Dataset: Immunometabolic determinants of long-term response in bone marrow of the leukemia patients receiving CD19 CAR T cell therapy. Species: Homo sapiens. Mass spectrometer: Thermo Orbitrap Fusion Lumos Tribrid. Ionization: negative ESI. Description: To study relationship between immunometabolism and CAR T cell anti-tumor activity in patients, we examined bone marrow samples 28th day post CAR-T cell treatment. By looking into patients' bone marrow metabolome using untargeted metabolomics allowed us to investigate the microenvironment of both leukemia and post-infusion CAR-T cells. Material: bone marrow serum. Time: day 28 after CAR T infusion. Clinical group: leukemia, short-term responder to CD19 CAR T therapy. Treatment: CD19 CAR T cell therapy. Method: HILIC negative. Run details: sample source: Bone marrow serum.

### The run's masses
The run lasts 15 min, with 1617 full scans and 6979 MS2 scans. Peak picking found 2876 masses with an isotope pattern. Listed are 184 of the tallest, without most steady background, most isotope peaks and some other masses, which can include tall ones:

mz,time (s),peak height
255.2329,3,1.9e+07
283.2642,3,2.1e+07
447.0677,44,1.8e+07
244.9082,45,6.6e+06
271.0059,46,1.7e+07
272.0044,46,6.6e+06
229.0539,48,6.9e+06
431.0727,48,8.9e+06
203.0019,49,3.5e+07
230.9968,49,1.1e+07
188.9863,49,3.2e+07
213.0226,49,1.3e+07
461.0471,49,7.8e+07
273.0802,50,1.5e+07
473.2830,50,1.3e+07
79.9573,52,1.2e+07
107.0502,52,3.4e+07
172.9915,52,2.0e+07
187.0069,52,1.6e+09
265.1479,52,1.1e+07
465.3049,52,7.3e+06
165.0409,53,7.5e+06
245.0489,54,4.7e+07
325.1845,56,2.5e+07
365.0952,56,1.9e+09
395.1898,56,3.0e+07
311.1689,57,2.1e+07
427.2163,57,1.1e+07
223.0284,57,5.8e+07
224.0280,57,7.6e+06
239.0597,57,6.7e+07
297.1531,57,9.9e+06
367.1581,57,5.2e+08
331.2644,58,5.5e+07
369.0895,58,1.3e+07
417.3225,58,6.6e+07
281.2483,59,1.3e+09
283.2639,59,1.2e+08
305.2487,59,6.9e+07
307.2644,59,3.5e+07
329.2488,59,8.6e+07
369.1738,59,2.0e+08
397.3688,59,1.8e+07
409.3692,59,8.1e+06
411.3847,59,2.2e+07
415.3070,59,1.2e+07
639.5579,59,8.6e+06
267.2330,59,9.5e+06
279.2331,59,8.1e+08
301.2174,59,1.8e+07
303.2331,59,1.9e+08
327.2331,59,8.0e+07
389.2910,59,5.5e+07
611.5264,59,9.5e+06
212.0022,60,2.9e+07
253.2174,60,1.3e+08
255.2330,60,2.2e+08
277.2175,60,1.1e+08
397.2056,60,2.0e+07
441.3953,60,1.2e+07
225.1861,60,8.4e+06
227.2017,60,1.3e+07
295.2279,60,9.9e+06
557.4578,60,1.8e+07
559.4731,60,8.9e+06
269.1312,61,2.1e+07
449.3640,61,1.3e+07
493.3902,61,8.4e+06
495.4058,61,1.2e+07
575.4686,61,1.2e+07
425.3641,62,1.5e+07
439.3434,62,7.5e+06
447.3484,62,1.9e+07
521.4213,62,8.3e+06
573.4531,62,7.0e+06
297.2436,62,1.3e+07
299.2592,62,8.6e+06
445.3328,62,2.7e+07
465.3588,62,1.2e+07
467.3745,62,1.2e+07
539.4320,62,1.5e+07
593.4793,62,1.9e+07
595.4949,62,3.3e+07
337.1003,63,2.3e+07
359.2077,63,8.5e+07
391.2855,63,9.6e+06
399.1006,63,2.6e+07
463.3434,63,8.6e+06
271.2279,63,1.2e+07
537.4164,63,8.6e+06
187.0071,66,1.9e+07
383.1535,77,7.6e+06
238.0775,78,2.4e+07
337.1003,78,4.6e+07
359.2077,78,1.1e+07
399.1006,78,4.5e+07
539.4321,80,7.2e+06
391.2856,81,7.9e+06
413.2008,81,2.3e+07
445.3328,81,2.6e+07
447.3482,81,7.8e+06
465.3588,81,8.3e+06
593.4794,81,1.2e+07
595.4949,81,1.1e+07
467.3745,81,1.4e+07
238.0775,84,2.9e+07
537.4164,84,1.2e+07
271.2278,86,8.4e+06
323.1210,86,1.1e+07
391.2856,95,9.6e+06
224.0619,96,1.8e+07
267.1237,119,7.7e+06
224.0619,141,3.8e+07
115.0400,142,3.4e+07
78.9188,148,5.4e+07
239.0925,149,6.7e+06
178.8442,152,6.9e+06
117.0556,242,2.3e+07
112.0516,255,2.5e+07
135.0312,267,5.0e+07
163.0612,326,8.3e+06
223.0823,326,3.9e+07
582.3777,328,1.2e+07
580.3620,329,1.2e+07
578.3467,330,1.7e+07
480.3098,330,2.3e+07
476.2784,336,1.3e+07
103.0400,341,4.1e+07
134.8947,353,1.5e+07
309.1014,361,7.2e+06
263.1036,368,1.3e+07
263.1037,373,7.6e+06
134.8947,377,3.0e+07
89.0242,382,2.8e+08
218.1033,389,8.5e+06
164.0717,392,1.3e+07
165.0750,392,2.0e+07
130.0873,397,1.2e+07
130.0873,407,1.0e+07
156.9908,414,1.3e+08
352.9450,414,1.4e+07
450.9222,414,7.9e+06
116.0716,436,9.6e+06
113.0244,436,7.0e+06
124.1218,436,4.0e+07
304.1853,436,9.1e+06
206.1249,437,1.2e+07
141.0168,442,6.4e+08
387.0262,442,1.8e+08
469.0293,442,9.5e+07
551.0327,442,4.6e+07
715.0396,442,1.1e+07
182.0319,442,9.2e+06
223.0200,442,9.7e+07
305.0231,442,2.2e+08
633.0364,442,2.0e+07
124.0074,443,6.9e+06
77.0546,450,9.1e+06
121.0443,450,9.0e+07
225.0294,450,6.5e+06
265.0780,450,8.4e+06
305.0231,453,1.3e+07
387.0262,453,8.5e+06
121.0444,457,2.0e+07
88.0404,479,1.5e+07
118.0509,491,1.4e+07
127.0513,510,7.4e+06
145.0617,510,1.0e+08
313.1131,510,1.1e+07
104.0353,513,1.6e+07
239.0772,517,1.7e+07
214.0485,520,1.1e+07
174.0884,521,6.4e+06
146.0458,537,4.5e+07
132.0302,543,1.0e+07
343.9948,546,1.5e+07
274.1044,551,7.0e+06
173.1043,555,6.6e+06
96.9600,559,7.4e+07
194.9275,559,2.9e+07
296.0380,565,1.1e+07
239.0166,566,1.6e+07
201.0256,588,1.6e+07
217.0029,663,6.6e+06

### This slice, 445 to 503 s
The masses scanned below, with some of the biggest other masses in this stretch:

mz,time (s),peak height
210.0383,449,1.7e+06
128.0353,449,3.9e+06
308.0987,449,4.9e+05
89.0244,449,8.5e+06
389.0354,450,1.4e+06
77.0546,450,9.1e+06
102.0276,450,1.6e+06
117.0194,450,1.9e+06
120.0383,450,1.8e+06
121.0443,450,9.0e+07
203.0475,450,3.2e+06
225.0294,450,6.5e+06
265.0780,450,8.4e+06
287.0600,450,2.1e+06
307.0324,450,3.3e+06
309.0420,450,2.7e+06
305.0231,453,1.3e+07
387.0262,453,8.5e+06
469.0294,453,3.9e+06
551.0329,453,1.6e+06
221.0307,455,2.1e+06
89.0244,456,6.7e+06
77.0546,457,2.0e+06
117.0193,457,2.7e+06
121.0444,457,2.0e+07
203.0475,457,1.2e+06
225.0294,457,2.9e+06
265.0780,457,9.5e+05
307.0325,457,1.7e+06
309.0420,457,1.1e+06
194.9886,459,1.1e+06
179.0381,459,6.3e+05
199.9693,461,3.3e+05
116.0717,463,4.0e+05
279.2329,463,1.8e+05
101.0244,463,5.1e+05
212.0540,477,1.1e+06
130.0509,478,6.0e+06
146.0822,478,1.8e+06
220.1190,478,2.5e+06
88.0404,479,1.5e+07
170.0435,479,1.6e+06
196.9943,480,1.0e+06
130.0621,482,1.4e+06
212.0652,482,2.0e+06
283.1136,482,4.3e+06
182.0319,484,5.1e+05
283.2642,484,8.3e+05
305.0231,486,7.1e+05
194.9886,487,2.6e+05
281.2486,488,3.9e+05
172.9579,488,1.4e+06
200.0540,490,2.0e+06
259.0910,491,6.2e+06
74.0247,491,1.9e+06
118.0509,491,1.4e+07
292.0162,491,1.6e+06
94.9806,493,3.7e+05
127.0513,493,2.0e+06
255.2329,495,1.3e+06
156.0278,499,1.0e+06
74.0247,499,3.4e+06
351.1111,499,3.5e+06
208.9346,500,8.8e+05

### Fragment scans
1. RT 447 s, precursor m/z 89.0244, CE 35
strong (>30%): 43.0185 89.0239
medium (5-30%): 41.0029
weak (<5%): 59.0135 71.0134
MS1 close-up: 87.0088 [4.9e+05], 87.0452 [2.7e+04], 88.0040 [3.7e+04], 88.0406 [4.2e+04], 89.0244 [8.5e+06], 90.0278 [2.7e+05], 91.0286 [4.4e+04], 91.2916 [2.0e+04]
The ion is C3H5O3-.
Peaks:
41.0029 C2HO- loss of CH4O2
43.0185 C2H3O- loss of CH2O2
89.0239 precursor

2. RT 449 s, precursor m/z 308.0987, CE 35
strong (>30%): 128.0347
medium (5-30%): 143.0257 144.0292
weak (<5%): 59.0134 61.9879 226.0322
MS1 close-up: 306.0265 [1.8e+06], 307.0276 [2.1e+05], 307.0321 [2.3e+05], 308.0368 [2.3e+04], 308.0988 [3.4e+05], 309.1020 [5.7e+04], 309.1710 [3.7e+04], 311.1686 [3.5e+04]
Likely formula C11H19NO9 ([M-H]-, ion C11H18NO9-).
Possible structures for C11H19NO9 [M-H]- (probability):
0.21 NC(CCC(=O)OC1OC(CO)C(O)C(O)C1O)C(=O)O
0.05 NC(CCC(=O)OC(C=O)C(O)C(O)C(O)CO)C(=O)O
0.05 NC(CCC(=O)O)C(=O)OCC(O)C(O)C(O)C(O)C=O
0.69 none of these
Peaks:
128.0347 C5H6NO3- loss of C6H12O6
144.0292 C5H6NO4- loss of C6H12O5

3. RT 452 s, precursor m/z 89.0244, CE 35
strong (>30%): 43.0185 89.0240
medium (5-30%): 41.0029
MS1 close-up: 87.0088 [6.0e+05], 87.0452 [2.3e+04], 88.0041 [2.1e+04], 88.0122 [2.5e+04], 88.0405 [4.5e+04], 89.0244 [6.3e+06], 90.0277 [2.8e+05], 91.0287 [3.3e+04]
The ion is C3H5O3-.
Peaks:
41.0029 C2HO- loss of CH4O2
43.0185 C2H3O- loss of CH2O2
89.0240 precursor

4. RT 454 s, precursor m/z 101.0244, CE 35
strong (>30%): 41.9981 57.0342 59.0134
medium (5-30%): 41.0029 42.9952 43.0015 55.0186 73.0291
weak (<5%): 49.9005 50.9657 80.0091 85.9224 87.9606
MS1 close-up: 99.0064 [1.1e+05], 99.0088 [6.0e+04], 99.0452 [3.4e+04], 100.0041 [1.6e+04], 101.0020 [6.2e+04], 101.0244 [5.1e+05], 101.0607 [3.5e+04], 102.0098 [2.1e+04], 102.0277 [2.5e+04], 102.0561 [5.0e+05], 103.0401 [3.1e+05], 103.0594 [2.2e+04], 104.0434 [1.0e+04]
The ion is C4H5O3-.
Peaks:
41.0029 C2HO- loss of C2H4O2
55.0186 C3H3O- loss of CH2O2
57.0342 C3H5O- loss of CO2
59.0134 C2H3O2- loss of C2H2O
73.0291 C3H5O2- loss of CO

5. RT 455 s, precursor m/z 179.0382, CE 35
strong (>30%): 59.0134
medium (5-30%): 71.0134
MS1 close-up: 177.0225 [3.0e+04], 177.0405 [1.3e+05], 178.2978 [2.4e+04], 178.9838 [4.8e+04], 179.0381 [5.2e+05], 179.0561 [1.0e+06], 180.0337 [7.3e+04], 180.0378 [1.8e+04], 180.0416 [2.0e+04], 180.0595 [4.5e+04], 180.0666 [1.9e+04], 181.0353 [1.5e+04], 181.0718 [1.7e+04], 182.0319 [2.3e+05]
Likely formula C6H12O4S ([M-H]-, ion C6H11O4S-). Class: Organooxygen compounds.
Peaks:
59.0134 C2H3O2- loss of C4H8O2S
71.0134 C3H3O2- loss of C3H8O2S

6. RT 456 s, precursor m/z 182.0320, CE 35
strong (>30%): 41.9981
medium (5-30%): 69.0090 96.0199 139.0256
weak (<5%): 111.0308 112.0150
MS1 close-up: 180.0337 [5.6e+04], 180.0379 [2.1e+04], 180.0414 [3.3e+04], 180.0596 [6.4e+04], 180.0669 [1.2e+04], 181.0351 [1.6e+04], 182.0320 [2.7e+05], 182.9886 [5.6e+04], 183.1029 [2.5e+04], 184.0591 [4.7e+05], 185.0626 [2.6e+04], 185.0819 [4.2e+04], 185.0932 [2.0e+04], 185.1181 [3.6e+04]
Likely formula C5H5N5O3 ([M-H]-, ion C5H4N5O3-).
Possible structures for C5H5N5O3 [M-H]- (probability):
0.23 Spiroiminodihydantoin, NC1=NC2(NC(=O)NC2=O)C(=O)N1
0.12 5-amino-3,7-dihydropurine-2,6,8-trione, NC12NC(=O)N=C1NC(=O)NC2=O
0.05 2-amino-4-hydroxy-1,9-dihydropurine-6,8-dione, NC1=NC2(O)NC(=O)N=C2C(=O)N1
0.60 none of these
Peaks:
41.9981 CNO- loss of C4H4N4O2
69.0090 C2HN2O- loss of C3H3N3O2
96.0199 C3H2N3O- loss of C2H2N2O2
139.0256 C4H3N4O2- loss of HNCO

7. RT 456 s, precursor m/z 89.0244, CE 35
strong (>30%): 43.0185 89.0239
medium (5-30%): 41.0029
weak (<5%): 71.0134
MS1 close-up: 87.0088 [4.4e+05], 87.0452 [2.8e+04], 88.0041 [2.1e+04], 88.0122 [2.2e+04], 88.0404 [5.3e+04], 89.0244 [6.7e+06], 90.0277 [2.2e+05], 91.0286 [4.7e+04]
The ion is C3H5O3-.
Peaks:
41.0029 C2HO- loss of CH4O2
43.0185 C2H3O- loss of CH2O2
89.0239 precursor

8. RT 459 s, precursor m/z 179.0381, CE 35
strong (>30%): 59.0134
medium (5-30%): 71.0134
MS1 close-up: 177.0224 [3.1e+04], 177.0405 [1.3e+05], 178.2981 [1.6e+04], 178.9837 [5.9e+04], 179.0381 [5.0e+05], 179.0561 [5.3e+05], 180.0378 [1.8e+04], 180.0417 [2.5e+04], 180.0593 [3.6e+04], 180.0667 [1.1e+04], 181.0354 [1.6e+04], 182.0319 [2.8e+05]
Likely formula C6H12O4S ([M-H]-, ion C6H11O4S-). Class: Organooxygen compounds.
Peaks:
59.0134 C2H3O2- loss of C4H8O2S
71.0134 C3H3O2- loss of C3H8O2S

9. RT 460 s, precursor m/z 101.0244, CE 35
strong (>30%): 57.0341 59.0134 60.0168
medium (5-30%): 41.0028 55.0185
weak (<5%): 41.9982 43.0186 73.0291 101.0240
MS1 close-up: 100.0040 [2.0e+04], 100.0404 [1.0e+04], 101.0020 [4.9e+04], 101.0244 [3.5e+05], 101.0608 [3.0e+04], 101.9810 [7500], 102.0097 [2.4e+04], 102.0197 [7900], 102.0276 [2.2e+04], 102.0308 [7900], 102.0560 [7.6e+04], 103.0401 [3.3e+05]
The ion is C4H5O3-.
Peaks:
41.0028 C2HO- loss of C2H4O2
55.0185 C3H3O- loss of CH2O2
57.0341 C3H5O- loss of CO2
59.0134 C2H3O2- loss of C2H2O
101.0240 precursor

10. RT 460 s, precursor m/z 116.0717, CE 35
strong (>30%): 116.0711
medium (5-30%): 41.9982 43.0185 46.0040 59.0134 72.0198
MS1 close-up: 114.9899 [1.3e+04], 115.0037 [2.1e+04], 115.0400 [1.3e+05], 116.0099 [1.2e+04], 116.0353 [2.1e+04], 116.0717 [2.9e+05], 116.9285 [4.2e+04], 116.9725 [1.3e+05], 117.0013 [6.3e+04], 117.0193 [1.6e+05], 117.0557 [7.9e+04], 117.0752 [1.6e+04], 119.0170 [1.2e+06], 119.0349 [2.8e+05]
Likely formula C5H11NO2 ([M-H]-, ion C5H10NO2-). Class: Carboxylic acids and derivatives.
Possible structures for C5H11NO2 [M-H]- (probability):
0.04 3-amino-3-methylbutanoate, CC(C)(N)CC(=O)O
0.04 3-ammoniopentanoate, CCC(N)CC(=O)O
0.03 3-(dimethylazaniumyl)propanoate, CN(C)CCC(=O)O
0.89 none of these
Peaks:
41.9982 CNO- loss of C4H10O
43.0185 C2H3O- loss of C3H7NO
59.0134 C2H3O2- loss of C3H7N
116.0711 precursor

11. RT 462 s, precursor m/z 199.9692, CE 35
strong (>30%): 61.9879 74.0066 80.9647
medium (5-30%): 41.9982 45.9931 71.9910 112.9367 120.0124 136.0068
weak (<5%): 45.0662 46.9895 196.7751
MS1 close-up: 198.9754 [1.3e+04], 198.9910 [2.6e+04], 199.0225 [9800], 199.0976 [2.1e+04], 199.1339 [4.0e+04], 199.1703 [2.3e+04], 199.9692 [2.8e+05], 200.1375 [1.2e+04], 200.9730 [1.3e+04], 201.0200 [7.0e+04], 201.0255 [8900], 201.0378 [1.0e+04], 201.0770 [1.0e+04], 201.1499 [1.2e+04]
The ion is C3H6NO5S2-. Class: Carboxylic acids and derivatives.
Peaks:
41.9982 CNO- loss of C2H6O4S2
71.9910 C2H2NS- loss of CH4O5S
74.0066 C2H4NS- loss of CH2O5S
80.9647 HO3S- loss of C3H5NO2S
112.9367 HO3S2- loss of C3H5NO2
120.0124 C3H6NO2S- loss of SO3
136.0068 C3H6NO3S- loss of O2S

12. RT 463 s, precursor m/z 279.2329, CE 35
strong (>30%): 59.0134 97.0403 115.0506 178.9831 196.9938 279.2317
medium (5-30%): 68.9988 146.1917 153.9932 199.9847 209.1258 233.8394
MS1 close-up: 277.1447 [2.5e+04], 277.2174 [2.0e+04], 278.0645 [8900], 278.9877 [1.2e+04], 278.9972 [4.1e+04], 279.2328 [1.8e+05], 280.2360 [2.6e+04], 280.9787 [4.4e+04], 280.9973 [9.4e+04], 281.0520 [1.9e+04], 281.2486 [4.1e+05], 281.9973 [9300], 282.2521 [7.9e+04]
Small ions: 59.0134 C2H3O2-.

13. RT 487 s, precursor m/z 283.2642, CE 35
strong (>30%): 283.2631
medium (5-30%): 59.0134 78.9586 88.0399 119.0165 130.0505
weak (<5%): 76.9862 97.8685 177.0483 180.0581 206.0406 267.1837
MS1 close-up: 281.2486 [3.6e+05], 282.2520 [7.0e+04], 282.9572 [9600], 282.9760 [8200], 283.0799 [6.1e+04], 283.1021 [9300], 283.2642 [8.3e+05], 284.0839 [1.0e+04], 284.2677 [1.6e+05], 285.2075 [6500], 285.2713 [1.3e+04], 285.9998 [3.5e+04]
The ion is C18H35O2-.

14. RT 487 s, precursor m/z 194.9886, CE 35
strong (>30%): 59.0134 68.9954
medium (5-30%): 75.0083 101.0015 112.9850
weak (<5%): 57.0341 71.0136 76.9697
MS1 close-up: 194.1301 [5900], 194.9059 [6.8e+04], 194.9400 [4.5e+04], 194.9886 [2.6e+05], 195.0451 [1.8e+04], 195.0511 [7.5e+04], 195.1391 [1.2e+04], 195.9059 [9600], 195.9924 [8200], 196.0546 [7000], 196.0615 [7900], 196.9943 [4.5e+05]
No annotation.

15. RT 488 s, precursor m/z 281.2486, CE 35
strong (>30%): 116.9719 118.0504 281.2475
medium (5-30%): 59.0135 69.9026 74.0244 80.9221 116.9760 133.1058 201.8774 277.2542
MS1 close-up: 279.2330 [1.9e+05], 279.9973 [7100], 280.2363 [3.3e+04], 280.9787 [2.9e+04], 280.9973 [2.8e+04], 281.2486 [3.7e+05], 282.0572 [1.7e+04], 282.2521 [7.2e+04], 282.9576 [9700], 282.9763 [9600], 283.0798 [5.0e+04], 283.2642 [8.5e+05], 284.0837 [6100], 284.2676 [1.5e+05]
The ion is C18H33O2-. Some main peaks are unassigned, so the spectrum may be mixed.

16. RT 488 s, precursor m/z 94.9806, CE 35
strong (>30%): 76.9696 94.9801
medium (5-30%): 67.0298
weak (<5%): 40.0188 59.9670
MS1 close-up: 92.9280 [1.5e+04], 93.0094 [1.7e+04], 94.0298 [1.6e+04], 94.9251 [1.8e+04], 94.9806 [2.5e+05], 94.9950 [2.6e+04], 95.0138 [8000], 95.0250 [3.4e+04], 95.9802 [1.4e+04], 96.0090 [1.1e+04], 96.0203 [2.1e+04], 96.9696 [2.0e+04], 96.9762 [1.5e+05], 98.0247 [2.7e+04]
Reads as inorganic or metal-containing ion. This scan alone may not settle the call.

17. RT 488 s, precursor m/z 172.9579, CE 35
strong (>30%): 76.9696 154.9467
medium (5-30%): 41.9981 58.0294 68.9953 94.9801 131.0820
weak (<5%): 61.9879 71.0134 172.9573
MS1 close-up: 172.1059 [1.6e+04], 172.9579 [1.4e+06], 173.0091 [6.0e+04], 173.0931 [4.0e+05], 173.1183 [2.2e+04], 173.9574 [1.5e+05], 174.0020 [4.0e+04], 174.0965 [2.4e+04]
Reads as inorganic or metal-containing ion.

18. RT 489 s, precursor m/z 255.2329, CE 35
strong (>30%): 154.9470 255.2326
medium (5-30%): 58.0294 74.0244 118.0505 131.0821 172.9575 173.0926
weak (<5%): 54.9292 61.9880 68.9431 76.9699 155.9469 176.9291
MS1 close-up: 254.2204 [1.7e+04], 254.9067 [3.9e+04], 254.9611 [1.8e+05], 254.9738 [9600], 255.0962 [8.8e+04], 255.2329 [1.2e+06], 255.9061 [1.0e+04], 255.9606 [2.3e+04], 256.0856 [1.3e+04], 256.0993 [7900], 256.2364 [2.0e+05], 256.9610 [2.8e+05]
Tentative composition C16H31O2-. Some main peaks are unassigned, so the spectrum may be mixed.

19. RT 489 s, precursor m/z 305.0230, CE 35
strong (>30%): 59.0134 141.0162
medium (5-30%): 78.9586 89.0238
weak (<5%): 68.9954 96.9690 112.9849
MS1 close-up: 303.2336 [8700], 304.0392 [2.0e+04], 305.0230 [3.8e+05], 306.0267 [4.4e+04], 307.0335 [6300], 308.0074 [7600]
Reads as salt cluster ion (C8H12O8Na3-).

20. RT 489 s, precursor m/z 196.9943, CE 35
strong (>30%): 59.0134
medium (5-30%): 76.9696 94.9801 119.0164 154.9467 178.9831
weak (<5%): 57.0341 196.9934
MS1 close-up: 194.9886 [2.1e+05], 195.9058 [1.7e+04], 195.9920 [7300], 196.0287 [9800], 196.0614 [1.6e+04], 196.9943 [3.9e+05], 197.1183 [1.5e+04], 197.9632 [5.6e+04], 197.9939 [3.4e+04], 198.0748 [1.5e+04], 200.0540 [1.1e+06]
Tentative formulas, best first: C5H9O4S2-, score 0.72. If right, neutral C5H10O4S2, [M-H]-. If C5H9O4S2-: assigned product ions: 178.9831 C5H7O3S2-, 154.9467 C2H3O4S2-, 119.0164 C4H7O2S-, 94.9801 CH3O3S-, 76.9696 CHO2S-, 59.0134 C2H3O2-. Losses from the precursor: H2O to 178.9831.

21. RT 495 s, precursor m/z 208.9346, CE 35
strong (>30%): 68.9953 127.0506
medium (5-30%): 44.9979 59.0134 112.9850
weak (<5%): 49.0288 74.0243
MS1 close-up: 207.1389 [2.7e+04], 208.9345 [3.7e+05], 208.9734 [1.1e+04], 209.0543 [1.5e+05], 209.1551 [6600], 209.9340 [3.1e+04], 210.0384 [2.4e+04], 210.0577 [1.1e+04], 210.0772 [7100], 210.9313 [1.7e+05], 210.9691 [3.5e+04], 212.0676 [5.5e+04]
Not annotated.

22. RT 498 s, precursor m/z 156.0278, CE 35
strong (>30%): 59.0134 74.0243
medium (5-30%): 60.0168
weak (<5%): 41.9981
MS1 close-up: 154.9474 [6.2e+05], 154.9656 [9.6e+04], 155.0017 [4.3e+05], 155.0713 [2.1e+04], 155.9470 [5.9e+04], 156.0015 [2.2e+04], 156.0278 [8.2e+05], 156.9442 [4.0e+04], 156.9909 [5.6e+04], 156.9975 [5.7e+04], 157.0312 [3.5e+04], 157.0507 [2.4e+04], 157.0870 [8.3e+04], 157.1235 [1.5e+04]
The ion is C4H7NNaO4-. Another ion of the same compound would help confirm this.
Peaks:
59.0134 C2H3O2- loss of C2H4NNaO2
74.0243 C2H4NO2- loss of C2H3NaO2

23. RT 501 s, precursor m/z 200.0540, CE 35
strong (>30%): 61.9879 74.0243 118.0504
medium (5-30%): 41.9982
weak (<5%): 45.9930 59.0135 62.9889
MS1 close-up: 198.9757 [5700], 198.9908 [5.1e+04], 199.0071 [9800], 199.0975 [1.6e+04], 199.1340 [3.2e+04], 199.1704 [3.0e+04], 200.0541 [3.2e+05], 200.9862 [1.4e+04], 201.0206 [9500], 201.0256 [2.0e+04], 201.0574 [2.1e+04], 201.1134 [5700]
The ion is C6H11NNaO5-. Another ion of the same compound would help confirm this.
Peaks:
41.9982 CNO- loss of C5H11NaO4
59.0135 C2H3O2- loss of C4H8NNaO3
74.0243 C2H4NO2- loss of C4H7NaO3
118.0504 C4H8NO3- loss of C2H3NaO2

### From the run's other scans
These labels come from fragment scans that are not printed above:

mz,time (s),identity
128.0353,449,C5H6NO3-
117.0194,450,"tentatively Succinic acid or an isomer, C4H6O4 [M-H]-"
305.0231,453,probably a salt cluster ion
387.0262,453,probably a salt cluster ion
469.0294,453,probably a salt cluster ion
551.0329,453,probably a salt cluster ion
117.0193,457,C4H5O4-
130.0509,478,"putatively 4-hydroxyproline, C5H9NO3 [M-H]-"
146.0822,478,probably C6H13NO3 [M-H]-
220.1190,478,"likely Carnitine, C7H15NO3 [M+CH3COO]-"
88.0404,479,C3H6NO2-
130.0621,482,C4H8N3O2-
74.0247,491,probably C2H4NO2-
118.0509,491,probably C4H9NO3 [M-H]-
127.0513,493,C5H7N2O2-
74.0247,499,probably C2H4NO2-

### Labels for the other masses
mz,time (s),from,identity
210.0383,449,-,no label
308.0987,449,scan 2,probably C11H19NO9 [M-H]-
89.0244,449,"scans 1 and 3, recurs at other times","C3H5O3- (perhaps background, or a peak's tail)"
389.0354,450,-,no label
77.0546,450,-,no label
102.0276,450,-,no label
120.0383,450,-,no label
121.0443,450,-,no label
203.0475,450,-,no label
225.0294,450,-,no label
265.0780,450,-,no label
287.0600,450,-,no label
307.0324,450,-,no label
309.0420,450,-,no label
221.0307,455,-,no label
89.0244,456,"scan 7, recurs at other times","C3H5O3- (perhaps background, or a peak's tail)"
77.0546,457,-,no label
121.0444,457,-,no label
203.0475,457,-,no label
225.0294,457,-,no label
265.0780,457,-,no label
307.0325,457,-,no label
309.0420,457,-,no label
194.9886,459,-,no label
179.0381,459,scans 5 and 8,probably C6H12O4S [M-H]-
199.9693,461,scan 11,C3H6NO5S2-
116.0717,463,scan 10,probably C5H11NO2 [M-H]-
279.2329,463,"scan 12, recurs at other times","no label (perhaps background, or a peak's tail)"
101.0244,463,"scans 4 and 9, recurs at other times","C4H5O3- (perhaps background, or a peak's tail)"
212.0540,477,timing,probably [M-H+CH3COONa]- of the molecule that gives 130.0509 (putatively 4-hydroxyproline)
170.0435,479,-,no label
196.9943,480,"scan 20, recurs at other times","no label (perhaps background, or a peak's tail)"
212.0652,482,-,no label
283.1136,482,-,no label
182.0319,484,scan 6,probably C5H5N5O3 [M-H]-
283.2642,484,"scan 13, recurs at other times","probably C18H35O2- (perhaps background, or a peak's tail)"
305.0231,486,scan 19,probably a salt cluster ion
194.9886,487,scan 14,no label
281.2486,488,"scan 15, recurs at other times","probably C18H33O2- (the spectrum may be mixed) (perhaps background, or a peak's tail)"
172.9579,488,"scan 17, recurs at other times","probably an inorganic or metal-containing ion (perhaps background, or a peak's tail)"
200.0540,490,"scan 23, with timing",probably [M-H+CH3COONa]- of the molecule that gives 118.0509 (C4H9NO3)
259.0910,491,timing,probably [2M+Na-2H]- of the molecule that gives 118.0509 (C4H9NO3)
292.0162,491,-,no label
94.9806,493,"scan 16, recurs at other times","probably an inorganic or metal-containing ion (perhaps background, or a peak's tail)"
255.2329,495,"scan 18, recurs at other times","tentatively C16H31O2- (the spectrum may be mixed) (perhaps background, or a peak's tail)"
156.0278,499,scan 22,probably C4H7NNaO4-
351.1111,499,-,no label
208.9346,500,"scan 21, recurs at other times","no label (perhaps background, or a peak's tail)"

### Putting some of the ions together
- At 478 s, 2 masses probably come from one molecule, putatively 4-hydroxyproline (C5H9NO3): 130.0509 [M-H]- and 212.0540 [M-H+CH3COONa]-.
- At 491 s, 3 masses probably come from one molecule, C4H9NO3: 118.0509 [M-H]-, 200.0540 [M-H+CH3COONa]- and 259.0910 [2M+Na-2H]-.